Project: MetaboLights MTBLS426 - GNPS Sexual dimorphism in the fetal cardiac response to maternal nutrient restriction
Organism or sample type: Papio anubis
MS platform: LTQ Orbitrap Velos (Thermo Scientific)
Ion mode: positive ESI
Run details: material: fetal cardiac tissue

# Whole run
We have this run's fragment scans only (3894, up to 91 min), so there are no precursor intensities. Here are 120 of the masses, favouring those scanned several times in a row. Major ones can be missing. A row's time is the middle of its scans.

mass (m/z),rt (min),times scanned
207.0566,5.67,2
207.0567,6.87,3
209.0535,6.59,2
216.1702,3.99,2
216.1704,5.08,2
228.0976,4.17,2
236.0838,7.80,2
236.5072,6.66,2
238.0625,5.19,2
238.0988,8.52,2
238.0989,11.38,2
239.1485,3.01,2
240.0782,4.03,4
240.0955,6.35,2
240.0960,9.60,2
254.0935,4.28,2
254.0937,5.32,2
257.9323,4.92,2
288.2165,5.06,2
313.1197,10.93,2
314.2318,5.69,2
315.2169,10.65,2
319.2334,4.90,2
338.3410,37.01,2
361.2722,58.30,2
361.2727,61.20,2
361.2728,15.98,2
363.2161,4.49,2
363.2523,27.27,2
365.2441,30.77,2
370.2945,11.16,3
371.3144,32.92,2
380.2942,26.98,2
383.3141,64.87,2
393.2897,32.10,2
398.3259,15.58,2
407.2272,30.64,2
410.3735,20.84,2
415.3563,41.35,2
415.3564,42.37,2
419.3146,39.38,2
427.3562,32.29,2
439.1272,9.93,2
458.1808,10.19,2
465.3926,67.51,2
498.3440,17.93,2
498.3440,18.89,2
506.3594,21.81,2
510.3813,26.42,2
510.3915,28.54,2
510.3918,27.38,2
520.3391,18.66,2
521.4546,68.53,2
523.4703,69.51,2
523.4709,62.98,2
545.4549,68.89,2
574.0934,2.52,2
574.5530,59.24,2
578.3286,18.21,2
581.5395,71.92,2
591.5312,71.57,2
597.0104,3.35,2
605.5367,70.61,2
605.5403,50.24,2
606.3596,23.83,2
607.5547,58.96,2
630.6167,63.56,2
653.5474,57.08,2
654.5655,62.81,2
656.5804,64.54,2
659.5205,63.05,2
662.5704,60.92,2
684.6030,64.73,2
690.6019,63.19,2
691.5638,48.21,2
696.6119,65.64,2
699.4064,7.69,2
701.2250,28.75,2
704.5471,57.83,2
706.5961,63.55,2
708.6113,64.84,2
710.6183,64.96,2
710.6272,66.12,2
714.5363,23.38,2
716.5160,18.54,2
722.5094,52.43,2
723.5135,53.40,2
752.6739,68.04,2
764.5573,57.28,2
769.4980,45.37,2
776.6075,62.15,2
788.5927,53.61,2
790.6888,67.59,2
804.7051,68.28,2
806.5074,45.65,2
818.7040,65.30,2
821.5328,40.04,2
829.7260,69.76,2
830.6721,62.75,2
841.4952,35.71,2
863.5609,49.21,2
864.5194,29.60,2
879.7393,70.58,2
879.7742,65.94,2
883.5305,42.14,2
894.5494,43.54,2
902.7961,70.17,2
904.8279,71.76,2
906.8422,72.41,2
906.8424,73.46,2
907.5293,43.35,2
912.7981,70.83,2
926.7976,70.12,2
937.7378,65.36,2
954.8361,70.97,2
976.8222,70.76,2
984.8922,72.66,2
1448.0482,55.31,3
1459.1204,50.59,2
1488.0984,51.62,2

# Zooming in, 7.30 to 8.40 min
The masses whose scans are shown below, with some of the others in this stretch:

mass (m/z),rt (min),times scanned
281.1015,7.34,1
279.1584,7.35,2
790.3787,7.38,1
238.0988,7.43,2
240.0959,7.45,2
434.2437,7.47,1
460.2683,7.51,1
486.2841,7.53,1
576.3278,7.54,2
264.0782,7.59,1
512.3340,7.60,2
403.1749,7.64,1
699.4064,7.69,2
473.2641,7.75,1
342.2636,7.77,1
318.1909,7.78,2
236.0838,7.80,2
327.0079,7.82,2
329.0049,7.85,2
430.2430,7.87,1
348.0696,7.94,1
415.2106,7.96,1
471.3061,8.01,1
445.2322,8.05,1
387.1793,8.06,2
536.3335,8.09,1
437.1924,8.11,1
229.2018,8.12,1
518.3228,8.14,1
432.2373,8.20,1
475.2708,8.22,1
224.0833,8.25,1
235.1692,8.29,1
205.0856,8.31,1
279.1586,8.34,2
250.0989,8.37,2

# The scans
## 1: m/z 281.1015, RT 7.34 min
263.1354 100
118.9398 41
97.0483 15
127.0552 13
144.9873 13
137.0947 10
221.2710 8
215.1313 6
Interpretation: The ion is C14H17O6+. A better scan would help confirm this. Some main peaks are unassigned, so the spectrum may be mixed.

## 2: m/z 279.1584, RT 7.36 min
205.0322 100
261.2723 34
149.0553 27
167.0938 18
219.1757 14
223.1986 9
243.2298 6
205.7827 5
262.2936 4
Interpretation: The ion is C16H23O4+. A better scan would help confirm this. Some main peaks are unassigned, so the spectrum may be mixed.

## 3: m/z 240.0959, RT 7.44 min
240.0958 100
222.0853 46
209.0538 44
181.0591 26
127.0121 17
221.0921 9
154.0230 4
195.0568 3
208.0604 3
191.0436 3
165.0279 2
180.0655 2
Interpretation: The ion is C13H17ClNO+. What was isolated is the M+2 isotope of that ion.

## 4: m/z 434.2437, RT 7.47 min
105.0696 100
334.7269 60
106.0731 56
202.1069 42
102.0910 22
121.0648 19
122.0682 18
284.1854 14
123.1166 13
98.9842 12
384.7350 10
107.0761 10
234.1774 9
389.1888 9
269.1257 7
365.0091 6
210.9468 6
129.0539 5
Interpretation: By mass alone: 123.1166 C9H15+, 121.0648 C8H9O+, 105.0696 C8H9+.

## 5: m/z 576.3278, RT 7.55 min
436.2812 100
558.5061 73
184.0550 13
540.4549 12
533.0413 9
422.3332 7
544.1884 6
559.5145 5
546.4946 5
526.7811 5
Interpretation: C28H51NO9P+; most likely C28H50NO9P as [M+H]+. No structure assigned. (p = 0.91). Likely class: Glycerophospholipids. A better scan would help confirm this.
Peak assignments:
- m/z 436.2812 C21H43NO6P+

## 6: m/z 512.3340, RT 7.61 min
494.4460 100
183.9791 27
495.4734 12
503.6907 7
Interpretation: The ion is C24H51NO8P+. A better scan would help confirm this. Some main peaks are unassigned, so the spectrum may be mixed.

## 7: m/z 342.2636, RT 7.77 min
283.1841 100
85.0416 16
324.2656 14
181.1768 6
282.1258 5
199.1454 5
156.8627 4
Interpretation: Tentative composition C19H36NO4+. A better scan would help confirm this. Some main peaks are unassigned, so the spectrum may be mixed.

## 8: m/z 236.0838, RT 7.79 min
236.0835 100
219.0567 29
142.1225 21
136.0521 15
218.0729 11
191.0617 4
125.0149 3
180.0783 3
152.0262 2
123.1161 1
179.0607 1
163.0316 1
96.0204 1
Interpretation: Tentative composition C13H15ClNO+. (p = 0.66).
Peak assignments:
- m/z 96.0204 C2H7ClNO+
- m/z 125.0149 C7H6Cl+
- m/z 136.0521 C5H11ClNO+
- m/z 152.0262 C8H7ClN+ (C5H8O lost)
- m/z 163.0316 C10H8Cl+ (C3H7NO lost)
- m/z 191.0617 C12H12Cl+ (CH3NO lost)
- m/z 218.0729 C13H13ClN+ (H2O lost)
- m/z 219.0567 C13H12ClO+ (NH3 lost)
- m/z 236.0835 C13H15ClNO+ precursor

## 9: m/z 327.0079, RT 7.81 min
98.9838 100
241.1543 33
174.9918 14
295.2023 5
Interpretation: The ion is C9H19Cl3O4P+. (p = 0.98). Likely class: Organic phosphoric acids and derivatives.
Candidates for C9H18Cl3O4P [M+H]+, with the chance of each:
- Tris(1-chloro-2-propyl)phosphate, CC(CCl)OP(=O)(OC(C)CCl)OC(C)CCl, p=23%
- Tris(2-chloropropyl) phosphate, CC(Cl)COP(=O)(OCC(C)Cl)OCC(C)Cl, p=11%
- something else, p=66%

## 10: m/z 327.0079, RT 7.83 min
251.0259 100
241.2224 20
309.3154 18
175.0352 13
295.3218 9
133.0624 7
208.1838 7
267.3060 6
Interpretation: The ion is C9H19Cl3O4P+. A better scan would help confirm this. Some main peaks are unassigned, so the spectrum may be mixed.

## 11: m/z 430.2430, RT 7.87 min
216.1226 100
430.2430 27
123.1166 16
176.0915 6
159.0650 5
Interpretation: [M+H]+ of C21H35NO8, probably COC(=O)CCC(=O)OCCN1C(C)(C)CC(OC(=O)CCC(=O)OC)CC1(C)C. (p = 0.76). Likely class: Carboxylic acids and derivatives.
Candidates for C21H35NO8 [M+H]+, with the chance of each:
- COC(=O)CCC(=O)OCCN1C(C)(C)CC(OC(=O)CCC(=O)OC)CC1(C)C, p=76%
- something else, p=24%
Peak assignments:
- m/z 123.1166 C9H15+
- m/z 159.0650 C7H11O4+ (piece *CCOC(=O)CCC(=O)OC)
- m/z 176.0915 C7H14NO4+
- m/z 216.1226 C10H18NO4+
- m/z 430.2430 C21H36NO8+ precursor

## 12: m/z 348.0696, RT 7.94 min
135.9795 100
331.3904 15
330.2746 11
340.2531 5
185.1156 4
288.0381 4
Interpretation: No annotation.

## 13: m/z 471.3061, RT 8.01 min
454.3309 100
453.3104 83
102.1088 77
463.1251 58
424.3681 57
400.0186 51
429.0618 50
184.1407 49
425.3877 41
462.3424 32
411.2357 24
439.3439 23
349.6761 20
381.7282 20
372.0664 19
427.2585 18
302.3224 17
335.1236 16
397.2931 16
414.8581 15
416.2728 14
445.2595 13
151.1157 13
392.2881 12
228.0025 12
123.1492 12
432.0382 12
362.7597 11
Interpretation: Tentative composition C24H43N2O7+. A better scan would help confirm this. Some main peaks are unassigned, so the spectrum may be mixed.

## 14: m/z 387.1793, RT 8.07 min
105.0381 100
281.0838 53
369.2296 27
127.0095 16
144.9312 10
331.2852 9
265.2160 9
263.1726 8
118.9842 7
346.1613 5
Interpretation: Tentative composition C22H27O6+. A better scan would help confirm this. Some main peaks are unassigned, so the spectrum may be mixed.

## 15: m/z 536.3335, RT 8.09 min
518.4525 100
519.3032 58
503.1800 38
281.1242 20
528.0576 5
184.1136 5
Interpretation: Tentative composition C26H51NO8P+. Another ion of the same compound would help confirm this. Some main peaks are unassigned, so the spectrum may be mixed.

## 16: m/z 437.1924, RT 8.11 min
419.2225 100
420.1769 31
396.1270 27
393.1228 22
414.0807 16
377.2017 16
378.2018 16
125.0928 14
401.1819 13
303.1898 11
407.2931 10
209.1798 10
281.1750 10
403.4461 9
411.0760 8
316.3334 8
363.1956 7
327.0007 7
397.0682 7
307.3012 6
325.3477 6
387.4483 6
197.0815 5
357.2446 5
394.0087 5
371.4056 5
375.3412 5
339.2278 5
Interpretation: Tentative composition C24H30NaO6+. Some main peaks are unassigned, so the spectrum may be mixed.

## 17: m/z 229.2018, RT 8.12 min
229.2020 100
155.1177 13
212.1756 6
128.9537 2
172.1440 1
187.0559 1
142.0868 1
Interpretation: C11H25N4O+; most likely C11H24N4O as [M+H]+. No structure assigned. (p = 0.88).
Candidates for C11H24N4O [M+H]+, with the chance of each:
- NCCCNCCCCN1CCCNC1=O (in silico), p=15%
- N-(3-aminopropyl)-N'-(3-isocyanatopropyl)butane-1,4-diamine, NCCCNCCCCNCCCN=C=O, p=3%
- something else, p=82%
Peak assignments:
- m/z 155.1177 C8H15N2O+ (C3H10N2 lost)
- m/z 172.1440 C8H18N3O+ (C3H7N lost)
- m/z 212.1756 C11H22N3O+ (NH3 lost)
- m/z 229.2020 C11H25N4O+ precursor

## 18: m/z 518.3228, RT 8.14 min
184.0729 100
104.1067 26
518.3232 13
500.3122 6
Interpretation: C26H49NO7P+; most likely C26H48NO7P as [M+H]+. No structure assigned. (p = 0.89). Likely class: Glycerophospholipids.
Peak assignments:
- m/z 104.1067 C5H14NO+
- m/z 184.0729 C5H15NO4P+
- m/z 500.3122 C26H47NO6P+ (H2O lost)
- m/z 518.3232 C26H49NO7P+ precursor

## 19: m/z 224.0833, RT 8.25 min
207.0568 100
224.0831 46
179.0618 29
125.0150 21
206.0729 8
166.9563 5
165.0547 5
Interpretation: The ion is C12H15ClNO+. (p = 1.00). Likely class: Benzene and substituted derivatives.
Peak assignments:
- m/z 125.0150 C7H6Cl+ (C5H9NO lost)
- m/z 179.0618 C11H12Cl+ (CH3NO lost)
- m/z 206.0729 C12H13ClN+ (H2O lost)
- m/z 207.0568 C12H12ClO+ (NH3 lost)
- m/z 224.0831 C12H15ClNO+ precursor

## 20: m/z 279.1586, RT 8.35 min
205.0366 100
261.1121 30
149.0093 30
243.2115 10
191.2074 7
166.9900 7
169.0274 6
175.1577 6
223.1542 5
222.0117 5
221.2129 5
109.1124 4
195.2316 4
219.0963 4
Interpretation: The ion is C16H23O4+. A better scan would help confirm this. Some main peaks are unassigned, so the spectrum may be mixed.

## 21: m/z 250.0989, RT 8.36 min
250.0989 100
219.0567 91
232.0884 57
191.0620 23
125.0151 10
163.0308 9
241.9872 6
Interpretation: C14H17ClNO+; most likely C14H16ClNO as [M+H]+. No structure assigned. (p = 0.93). Likely class: Benzene and substituted derivatives.
Peak assignments:
- m/z 125.0151 C7H6Cl+
- m/z 163.0308 C10H8Cl+ (C4H9NO lost)
- m/z 191.0620 C12H12Cl+ (C2H5NO lost)
- m/z 219.0567 C13H12ClO+ (CH5N lost)
- m/z 232.0884 C14H15ClN+ (H2O lost)
- m/z 250.0989 C14H17ClNO+ precursor

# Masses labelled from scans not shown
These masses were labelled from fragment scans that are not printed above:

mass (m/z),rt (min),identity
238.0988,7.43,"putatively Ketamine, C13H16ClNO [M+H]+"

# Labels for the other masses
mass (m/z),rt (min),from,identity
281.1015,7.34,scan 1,probably C14H17O6+ (the spectrum may be mixed)
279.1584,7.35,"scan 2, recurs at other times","probably C16H23O4+ (the spectrum may be mixed) (perhaps background, or a peak's tail)"
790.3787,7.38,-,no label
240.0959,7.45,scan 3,perhaps an isotope peak of C13H17ClNO+
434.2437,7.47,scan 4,no label
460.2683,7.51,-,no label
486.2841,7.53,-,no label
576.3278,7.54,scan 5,probably C28H50NO9P [M+H]+
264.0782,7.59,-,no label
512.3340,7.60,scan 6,probably C24H51NO8P+ (the spectrum may be mixed)
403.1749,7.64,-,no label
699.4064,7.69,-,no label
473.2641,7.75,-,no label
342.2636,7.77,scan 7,tentatively C19H36NO4+ (the spectrum may be mixed)
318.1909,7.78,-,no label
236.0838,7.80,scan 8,tentatively C13H15ClNO+
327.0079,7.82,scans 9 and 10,C9H19Cl3O4P+
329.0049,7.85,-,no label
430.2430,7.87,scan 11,"likely COC(=O)CCC(=O)OCCN1C(C)(C)CC(OC(=O)CCC(=O)OC)CC1(C)C, C21H35NO8 [M+H]+, usually a lab contaminant"
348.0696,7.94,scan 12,no label
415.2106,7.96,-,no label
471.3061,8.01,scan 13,tentatively C24H43N2O7+ (the spectrum may be mixed)
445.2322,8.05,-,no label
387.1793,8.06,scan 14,tentatively C22H27O6+ (the spectrum may be mixed)
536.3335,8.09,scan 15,tentatively C26H51NO8P+ (the spectrum may be mixed)
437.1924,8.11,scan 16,tentatively C24H30NaO6+ (the spectrum may be mixed)
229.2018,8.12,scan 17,probably C11H24N4O [M+H]+
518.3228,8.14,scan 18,probably C26H48NO7P [M+H]+
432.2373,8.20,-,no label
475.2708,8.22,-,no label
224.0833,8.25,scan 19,C12H15ClNO+
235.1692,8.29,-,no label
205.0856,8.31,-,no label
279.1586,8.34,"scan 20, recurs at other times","probably C16H23O4+ (the spectrum may be mixed) (perhaps background, or a peak's tail)"
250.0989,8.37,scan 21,probably C14H16ClNO [M+H]+